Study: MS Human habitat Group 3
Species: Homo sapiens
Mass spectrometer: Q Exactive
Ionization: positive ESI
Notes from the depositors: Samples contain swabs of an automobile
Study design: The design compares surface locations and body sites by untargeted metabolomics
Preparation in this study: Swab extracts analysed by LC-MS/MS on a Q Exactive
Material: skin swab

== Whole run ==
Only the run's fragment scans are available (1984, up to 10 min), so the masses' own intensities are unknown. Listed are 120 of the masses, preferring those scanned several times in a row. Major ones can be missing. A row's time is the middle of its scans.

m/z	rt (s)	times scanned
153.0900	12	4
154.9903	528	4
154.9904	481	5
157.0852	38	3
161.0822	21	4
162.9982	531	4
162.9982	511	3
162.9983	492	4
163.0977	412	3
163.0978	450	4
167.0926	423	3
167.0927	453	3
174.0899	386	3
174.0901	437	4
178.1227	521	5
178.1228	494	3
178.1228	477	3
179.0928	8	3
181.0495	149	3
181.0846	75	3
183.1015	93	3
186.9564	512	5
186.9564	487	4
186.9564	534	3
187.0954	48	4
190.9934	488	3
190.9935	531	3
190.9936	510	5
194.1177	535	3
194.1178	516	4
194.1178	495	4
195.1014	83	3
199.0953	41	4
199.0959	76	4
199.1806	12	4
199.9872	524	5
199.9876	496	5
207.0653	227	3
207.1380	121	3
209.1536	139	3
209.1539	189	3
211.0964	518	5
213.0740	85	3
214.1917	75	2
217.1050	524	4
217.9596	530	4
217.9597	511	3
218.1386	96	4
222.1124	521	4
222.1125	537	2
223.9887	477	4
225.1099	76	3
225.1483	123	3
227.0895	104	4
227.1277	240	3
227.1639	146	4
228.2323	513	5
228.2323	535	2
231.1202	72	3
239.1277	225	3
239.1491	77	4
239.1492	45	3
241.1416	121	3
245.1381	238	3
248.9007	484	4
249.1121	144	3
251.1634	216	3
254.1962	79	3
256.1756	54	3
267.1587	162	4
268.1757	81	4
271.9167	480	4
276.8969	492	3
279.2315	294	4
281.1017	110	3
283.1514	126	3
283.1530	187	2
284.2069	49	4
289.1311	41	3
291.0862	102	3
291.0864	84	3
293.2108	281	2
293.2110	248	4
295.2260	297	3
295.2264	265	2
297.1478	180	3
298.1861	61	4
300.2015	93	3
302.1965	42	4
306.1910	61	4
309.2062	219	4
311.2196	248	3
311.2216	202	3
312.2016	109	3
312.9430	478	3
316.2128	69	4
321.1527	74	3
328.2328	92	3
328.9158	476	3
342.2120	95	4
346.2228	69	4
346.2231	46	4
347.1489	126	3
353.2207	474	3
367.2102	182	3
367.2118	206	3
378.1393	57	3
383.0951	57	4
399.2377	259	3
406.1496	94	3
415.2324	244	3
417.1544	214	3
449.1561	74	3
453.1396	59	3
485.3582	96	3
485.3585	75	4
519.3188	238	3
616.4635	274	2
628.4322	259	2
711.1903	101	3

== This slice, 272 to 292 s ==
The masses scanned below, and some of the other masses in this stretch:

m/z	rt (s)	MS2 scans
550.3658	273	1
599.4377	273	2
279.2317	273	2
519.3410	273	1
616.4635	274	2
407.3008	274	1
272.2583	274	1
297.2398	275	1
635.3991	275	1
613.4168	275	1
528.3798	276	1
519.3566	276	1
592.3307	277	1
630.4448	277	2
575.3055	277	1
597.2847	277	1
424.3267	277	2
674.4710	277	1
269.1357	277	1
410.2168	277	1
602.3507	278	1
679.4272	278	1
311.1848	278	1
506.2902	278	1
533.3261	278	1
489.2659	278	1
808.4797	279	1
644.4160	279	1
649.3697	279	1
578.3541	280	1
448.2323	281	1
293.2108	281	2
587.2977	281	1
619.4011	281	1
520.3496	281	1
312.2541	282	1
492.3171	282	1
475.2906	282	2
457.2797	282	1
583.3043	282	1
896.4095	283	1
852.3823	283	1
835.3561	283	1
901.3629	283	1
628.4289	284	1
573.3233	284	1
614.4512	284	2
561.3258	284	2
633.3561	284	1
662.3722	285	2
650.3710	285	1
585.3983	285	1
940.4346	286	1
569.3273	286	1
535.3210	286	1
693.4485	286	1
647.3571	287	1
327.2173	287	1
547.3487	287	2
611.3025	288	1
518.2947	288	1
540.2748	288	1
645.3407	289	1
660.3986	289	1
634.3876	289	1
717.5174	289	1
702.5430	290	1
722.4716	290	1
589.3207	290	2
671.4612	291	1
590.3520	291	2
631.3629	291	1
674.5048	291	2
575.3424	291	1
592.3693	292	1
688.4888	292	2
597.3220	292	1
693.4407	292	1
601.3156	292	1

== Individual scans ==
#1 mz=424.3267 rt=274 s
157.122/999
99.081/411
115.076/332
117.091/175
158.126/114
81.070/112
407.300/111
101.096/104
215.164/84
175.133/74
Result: Neutral losses: NH3 to 407.300. Peaks explained: 157.122 C9H17O2+, 115.076 C6H11O2+, 99.081 C6H11O+. [M+NH4]+ of C21H42O7; best candidate, uncertain: C=CCOCC(C)OCC(C)OCC(C)OCC(C)OCC(C)OCC(C)O.
Ranked candidates for C21H42O7 [M+NH4]+:
- C=CCOCC(C)OCC(C)OCC(C)OCC(C)OCC(C)OCC(C)O: 0.62
- not listed: 0.38

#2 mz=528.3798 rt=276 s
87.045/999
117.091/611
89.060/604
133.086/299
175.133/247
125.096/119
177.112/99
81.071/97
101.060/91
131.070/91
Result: Fragments with one fitting formula: 117.091 C6H13O2+, 101.060 C5H9O2+, 89.060 C4H9O2+, 87.045 C4H7O2+, 81.071 C6H9+. Possible markers: 89.060 (polyethylene glycol unit). No formula scored well. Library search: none.

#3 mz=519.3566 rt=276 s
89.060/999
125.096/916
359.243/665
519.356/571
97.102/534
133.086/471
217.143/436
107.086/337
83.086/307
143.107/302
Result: Fragments with one fitting formula: 143.107 C8H15O2+, 107.086 C8H11+, 97.102 C7H13+, 89.060 C4H9O2+, 83.086 C6H11+. Possible markers: 89.060 (polyethylene glycol unit). No formula scored well. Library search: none.

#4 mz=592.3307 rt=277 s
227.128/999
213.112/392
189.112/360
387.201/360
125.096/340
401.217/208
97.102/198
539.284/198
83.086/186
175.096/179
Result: Assigned product ions: 227.128 C12H19O4+, 213.112 C11H17O4+. Tentative composition C28H50NO12+.

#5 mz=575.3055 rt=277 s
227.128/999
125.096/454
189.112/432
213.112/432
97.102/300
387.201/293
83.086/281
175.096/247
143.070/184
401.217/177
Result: Tentative composition C28H47O12+.

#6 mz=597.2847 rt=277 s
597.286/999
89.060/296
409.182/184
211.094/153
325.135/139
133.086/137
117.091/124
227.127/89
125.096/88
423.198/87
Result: Tentative composition C28H46NaO12+.

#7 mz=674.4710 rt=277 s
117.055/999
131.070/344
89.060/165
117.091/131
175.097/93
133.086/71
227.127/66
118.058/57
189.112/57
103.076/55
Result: Fragments with one fitting formula: 117.091 C6H13O2+, 117.055 C5H9O3+, 103.076 C5H11O2+, 89.060 C4H9O2+. Possible markers: 89.060 (polyethylene glycol unit). No formula scored well. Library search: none.

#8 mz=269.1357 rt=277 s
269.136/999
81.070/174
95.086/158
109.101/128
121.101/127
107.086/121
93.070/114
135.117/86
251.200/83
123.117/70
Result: Fragment formulas: 109.101 C8H13+, 95.086 C7H11+, 81.070 C6H9+. Tentative composition C12H22NaO5+.

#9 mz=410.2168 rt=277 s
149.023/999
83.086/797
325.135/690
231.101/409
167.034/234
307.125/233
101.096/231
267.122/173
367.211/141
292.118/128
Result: Likely metal adduct ion.

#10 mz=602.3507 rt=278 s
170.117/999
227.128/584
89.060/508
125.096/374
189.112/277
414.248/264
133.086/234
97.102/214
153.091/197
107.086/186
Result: Tentative composition C30H52NO11+. Another ion of the same compound would help confirm this.

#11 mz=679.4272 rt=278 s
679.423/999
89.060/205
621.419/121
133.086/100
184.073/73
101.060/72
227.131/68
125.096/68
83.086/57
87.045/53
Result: Fragments with one fitting formula: 101.060 C5H9O2+, 89.060 C4H9O2+, 87.045 C4H7O2+, 83.086 C6H11+. Possible markers: 89.060 (polyethylene glycol unit). No formula scored well. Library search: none.

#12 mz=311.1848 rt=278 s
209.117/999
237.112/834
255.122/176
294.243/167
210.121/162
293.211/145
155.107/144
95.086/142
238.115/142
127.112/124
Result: Neutral losses: C4H8 to 255.122. Assigned ions: 255.122 C13H19O5+, 237.112 C13H17O4+, 209.117 C12H17O3+. Likely formula C17H26O5 ([M+H]+, ion C17H27O5+).

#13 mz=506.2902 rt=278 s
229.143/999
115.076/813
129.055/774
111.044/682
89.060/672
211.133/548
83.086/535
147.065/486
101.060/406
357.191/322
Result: Fragments with one fitting formula: 115.076 C6H11O2+, 111.044 C6H7O2+, 101.060 C5H9O2+, 89.060 C4H9O2+, 83.086 C6H11+. Possible markers: 89.060 (polyethylene glycol unit). No formula scored well. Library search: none.

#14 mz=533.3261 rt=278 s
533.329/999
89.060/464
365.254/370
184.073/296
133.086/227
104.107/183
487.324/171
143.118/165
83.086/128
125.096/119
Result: Fragments with one fitting formula: 104.107 C5H14NO+, 89.060 C4H9O2+, 83.086 C6H11+. Possible markers: 104.107 (choline), 89.060 (polyethylene glycol unit). Candidate ion formulas, none certain: C26H49N2O7S+ 0.51. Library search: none.

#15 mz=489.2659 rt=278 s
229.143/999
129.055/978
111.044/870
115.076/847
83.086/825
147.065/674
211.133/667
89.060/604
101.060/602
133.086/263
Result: Fragments with one fitting formula: 129.055 C6H9O3+, 115.076 C6H11O2+, 111.044 C6H7O2+, 89.060 C4H9O2+, 83.086 C6H11+. Possible markers: 89.060 (polyethylene glycol unit). No formula scored well. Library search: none.

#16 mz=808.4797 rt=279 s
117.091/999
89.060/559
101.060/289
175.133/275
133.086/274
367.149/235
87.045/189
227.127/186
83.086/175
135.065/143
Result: Fragments with one fitting formula: 117.091 C6H13O2+, 101.060 C5H9O2+, 89.060 C4H9O2+, 87.045 C4H7O2+, 83.086 C6H11+. Possible markers: 89.060 (polyethylene glycol unit). No formula scored well. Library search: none.

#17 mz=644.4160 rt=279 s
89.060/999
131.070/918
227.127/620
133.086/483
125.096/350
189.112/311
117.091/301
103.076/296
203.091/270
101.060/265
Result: Fragments with one fitting formula: 117.091 C6H13O2+, 103.076 C5H11O2+, 101.060 C5H9O2+, 89.060 C4H9O2+. Possible markers: 89.060 (polyethylene glycol unit). Candidate ion formulas, none certain: C37H58NO8+ 0.63. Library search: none.

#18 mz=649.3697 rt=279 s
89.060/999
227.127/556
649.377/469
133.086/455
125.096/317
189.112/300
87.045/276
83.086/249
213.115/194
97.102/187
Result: Fragments with one fitting formula: 97.102 C7H13+, 89.060 C4H9O2+, 87.045 C4H7O2+, 83.086 C6H11+. Possible markers: 89.060 (polyethylene glycol unit). Candidate ion formulas, none certain: C34H53N2O10+ 0.13. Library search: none.

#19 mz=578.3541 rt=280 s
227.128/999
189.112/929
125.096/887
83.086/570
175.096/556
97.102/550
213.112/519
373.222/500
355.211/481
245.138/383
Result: Assigned ions: 227.128 C12H19O4+, 213.112 C11H17O4+, 189.112 C9H17O4+, 175.096 C8H15O4+, 97.102 C7H13+, 83.086 C6H11+. Tentative composition C28H52NO11+.

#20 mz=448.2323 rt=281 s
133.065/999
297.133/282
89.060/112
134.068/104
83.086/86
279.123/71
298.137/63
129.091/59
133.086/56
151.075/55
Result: Likely formula C24H30O7 ([M+NH4]+, ion C24H34NO7+).

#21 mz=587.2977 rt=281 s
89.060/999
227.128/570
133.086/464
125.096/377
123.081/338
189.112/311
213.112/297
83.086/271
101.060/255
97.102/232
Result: Fragments with one fitting formula: 123.081 C8H11O+, 101.060 C5H9O2+, 97.102 C7H13+, 89.060 C4H9O2+, 83.086 C6H11+. Possible markers: 89.060 (polyethylene glycol unit). Candidate ion formulas, none certain: C29H48O10P+ 0.47. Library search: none.

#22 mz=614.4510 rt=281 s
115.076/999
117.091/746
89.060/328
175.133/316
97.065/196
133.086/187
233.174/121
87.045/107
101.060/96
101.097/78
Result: Likely formula C30H60O11 ([M+NH4]+, ion C30H64NO11+). This scan alone may not settle the call.
Ranked candidates for C30H60O11 [M+NH4]+:
- CC(O)COC(C)COC(C)COC(C)COC(C)COC(C)COC(C)COC(C)COC(C)COCC1CO1 (in silico): 0.11
- not listed: 0.89

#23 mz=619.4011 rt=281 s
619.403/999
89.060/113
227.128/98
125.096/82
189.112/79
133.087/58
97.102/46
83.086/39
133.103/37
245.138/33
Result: Likely formula C30H60O11 ([M+Na]+, ion C30H60NaO11+). Another ion of the same compound would help confirm this.

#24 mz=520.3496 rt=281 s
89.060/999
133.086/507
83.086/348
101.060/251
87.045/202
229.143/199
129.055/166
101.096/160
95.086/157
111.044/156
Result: Fragments with one fitting formula: 101.096 C6H13O+, 101.060 C5H9O2+, 89.060 C4H9O2+, 87.045 C4H7O2+, 83.086 C6H11+. Possible markers: 89.060 (polyethylene glycol unit). Candidate ion formulas, none certain: C26H50NO9+ 0.28. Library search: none.

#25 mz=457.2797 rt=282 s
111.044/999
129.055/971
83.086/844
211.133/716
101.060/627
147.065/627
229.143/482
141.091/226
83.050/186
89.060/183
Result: Tentative composition C24H41O8+. This scan alone may not settle the call.

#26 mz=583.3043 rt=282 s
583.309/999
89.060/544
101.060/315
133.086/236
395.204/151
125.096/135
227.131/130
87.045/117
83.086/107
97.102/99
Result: Fragments with one fitting formula: 101.060 C5H9O2+, 97.102 C7H13+, 89.060 C4H9O2+, 87.045 C4H7O2+, 83.086 C6H11+. Possible markers: 89.060 (polyethylene glycol unit). No formula scored well. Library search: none.

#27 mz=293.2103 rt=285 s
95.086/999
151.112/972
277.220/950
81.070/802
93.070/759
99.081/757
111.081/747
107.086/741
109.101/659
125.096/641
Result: Fragments with one fitting formula: 111.081 C7H11O+, 99.081 C6H11O+, 95.086 C7H11+, 93.070 C7H9+, 81.070 C6H9+. No formula scored well. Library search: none.

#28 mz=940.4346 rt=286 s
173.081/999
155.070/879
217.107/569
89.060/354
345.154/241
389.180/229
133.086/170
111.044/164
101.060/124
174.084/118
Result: Fragments with one fitting formula: 111.044 C6H7O2+, 101.060 C5H9O2+, 89.060 C4H9O2+. Possible markers: 89.060 (polyethylene glycol unit). No formula scored well. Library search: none.

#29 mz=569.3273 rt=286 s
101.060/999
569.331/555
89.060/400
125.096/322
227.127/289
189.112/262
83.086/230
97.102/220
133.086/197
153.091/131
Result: Likely formula C28H50O10 ([M+Na]+, ion C28H50NaO10+). Another ion of the same compound would help confirm this.

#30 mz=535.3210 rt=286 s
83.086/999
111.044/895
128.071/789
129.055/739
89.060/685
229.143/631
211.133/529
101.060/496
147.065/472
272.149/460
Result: Fragments with one fitting formula: 129.055 C6H9O3+, 111.044 C6H7O2+, 101.060 C5H9O2+, 89.060 C4H9O2+, 83.086 C6H11+. Possible markers: 89.060 (polyethylene glycol unit). Candidate ion formulas, none certain: C25H47N2O10+ 0.15. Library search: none.

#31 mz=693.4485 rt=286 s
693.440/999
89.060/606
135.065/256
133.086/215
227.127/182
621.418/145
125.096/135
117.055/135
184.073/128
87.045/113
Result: Fragments with one fitting formula: 117.055 C5H9O3+, 89.060 C4H9O2+, 87.045 C4H7O2+. Possible markers: 89.060 (polyethylene glycol unit). No formula scored well. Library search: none.

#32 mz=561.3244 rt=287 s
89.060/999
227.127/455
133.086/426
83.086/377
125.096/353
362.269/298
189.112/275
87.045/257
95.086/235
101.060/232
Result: Tentative composition C28H49O11+.

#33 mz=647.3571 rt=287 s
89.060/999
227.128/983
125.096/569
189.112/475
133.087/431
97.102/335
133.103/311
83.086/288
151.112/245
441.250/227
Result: Fragments with one fitting formula: 97.102 C7H13+, 89.060 C4H9O2+, 83.086 C6H11+. Possible markers: 89.060 (polyethylene glycol unit). No formula scored well. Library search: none.

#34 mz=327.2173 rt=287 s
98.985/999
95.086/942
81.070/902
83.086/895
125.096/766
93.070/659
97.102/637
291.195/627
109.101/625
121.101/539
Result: Ion formula C18H31O5+; adduct and structure open.

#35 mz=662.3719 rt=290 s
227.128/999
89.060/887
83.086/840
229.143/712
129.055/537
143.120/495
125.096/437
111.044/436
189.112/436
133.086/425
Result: Fragments with one fitting formula: 129.055 C6H9O3+, 111.044 C6H7O2+, 89.060 C4H9O2+, 83.086 C6H11+. Possible markers: 89.060 (polyethylene glycol unit). Candidate ion formulas, none certain: C32H56NO13+ 0.11. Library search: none.

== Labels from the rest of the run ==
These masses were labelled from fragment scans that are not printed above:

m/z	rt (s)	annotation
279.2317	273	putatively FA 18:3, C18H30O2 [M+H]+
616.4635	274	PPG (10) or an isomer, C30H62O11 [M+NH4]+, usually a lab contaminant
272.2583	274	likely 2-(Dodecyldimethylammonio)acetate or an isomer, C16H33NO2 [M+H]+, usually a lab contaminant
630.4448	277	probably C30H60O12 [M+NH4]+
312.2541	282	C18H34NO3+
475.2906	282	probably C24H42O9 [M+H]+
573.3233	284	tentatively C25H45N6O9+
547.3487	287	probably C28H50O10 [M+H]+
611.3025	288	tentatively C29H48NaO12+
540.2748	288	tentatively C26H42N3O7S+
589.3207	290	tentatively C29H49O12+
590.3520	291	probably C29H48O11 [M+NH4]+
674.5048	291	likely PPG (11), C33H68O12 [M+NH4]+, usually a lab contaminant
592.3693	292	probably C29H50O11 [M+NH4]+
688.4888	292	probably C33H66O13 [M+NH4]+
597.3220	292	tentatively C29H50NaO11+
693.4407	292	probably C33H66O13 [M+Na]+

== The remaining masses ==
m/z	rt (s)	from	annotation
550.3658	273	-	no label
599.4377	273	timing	probably [M+H]+ of the molecule that gives 616.4635 (PPG (10) or an isomer), usually a lab contaminant
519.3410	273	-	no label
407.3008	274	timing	probably [M+H]+ of the molecule that gives 424.3267 (tentatively C=CCOCC(C)OCC(C)OCC(C)OCC(C)OCC(C)OCC(C)O), usually a lab contaminant
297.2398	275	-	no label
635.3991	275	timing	probably [M+Na]+ of the molecule that gives 630.4448 (C30H60O12)
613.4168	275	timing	probably [M+H]+ of the molecule that gives 630.4448 (C30H60O12)
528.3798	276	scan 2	no label
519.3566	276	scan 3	no label
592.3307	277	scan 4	tentatively C28H50NO12+
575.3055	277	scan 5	tentatively C28H47O12+
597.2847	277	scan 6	tentatively C28H46NaO12+
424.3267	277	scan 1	tentatively C=CCOCC(C)OCC(C)OCC(C)OCC(C)OCC(C)OCC(C)O, C21H42O7 [M+NH4]+, usually a lab contaminant
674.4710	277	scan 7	no label
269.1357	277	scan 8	tentatively C12H22NaO5+
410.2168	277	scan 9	probably a metal adduct ion
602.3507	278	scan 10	tentatively C30H52NO11+
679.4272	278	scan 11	no label
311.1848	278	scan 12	probably C17H26O5 [M+H]+
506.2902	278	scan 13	no label
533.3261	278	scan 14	no label
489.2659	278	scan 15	no label
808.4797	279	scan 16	no label
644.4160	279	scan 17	no label
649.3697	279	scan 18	no label
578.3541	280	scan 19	tentatively C28H52NO11+
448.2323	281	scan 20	probably C24H30O7 [M+NH4]+
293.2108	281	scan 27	no label
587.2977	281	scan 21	no label
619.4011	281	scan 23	probably C30H60O11 [M+Na]+
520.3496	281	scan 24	no label
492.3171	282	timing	probably [M+NH4]+ of the molecule that gives 475.2906 (C24H42O9)
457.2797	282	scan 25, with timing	probably [M+H-H2O]+ of the molecule that gives 475.2906 (C24H42O9)
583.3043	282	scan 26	no label
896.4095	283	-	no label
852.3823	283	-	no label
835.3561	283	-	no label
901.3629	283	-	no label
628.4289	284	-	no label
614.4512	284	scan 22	probably C30H60O11 [M+NH4]+
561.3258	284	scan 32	tentatively C28H49O11+
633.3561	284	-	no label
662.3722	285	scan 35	no label
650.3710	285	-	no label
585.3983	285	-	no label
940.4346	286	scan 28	no label
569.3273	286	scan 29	probably C28H50O10 [M+Na]+
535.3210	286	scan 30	no label
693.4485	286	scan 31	no label
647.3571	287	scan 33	no label
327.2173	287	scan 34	C18H31O5+
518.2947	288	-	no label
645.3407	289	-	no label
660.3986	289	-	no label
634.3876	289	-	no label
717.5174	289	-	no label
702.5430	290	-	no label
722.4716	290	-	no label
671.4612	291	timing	probably [M+H]+ of the molecule that gives 688.4888 (C33H66O13)
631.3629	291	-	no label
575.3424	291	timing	probably [M+H]+ of the molecule that gives 592.3693 (C29H50O11)
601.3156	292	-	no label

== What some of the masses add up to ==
- At 274 s, 2 masses probably come from one molecule, PPG (10) or an isomer (C30H62O11), usually a lab contaminant: 616.4635 [M+NH4]+ and 599.4377 [M+H]+.
- At 277 s, 3 masses probably come from one molecule, C30H60O12: 630.4448 [M+NH4]+, 613.4168 [M+H]+ and 635.3991 [M+Na]+.
- At 277 s, 2 masses probably come from one molecule, tentatively C=CCOCC(C)OCC(C)OCC(C)OCC(C)OCC(C)OCC(C)O (C21H42O7), usually a lab contaminant: 424.3267 [M+NH4]+ and 407.3008 [M+H]+.
- At 282 s, 3 masses probably come from one molecule, C24H42O9: 475.2906 [M+H]+, 492.3171 [M+NH4]+ and 457.2797 [M+H-H2O]+.
- At 292 s, 2 masses probably come from one molecule, C29H50O11: 592.3693 [M+NH4]+ and 575.3424 [M+H]+.
- At 292 s, 2 masses probably come from one molecule, C33H66O13: 688.4888 [M+NH4]+ and 671.4612 [M+H]+.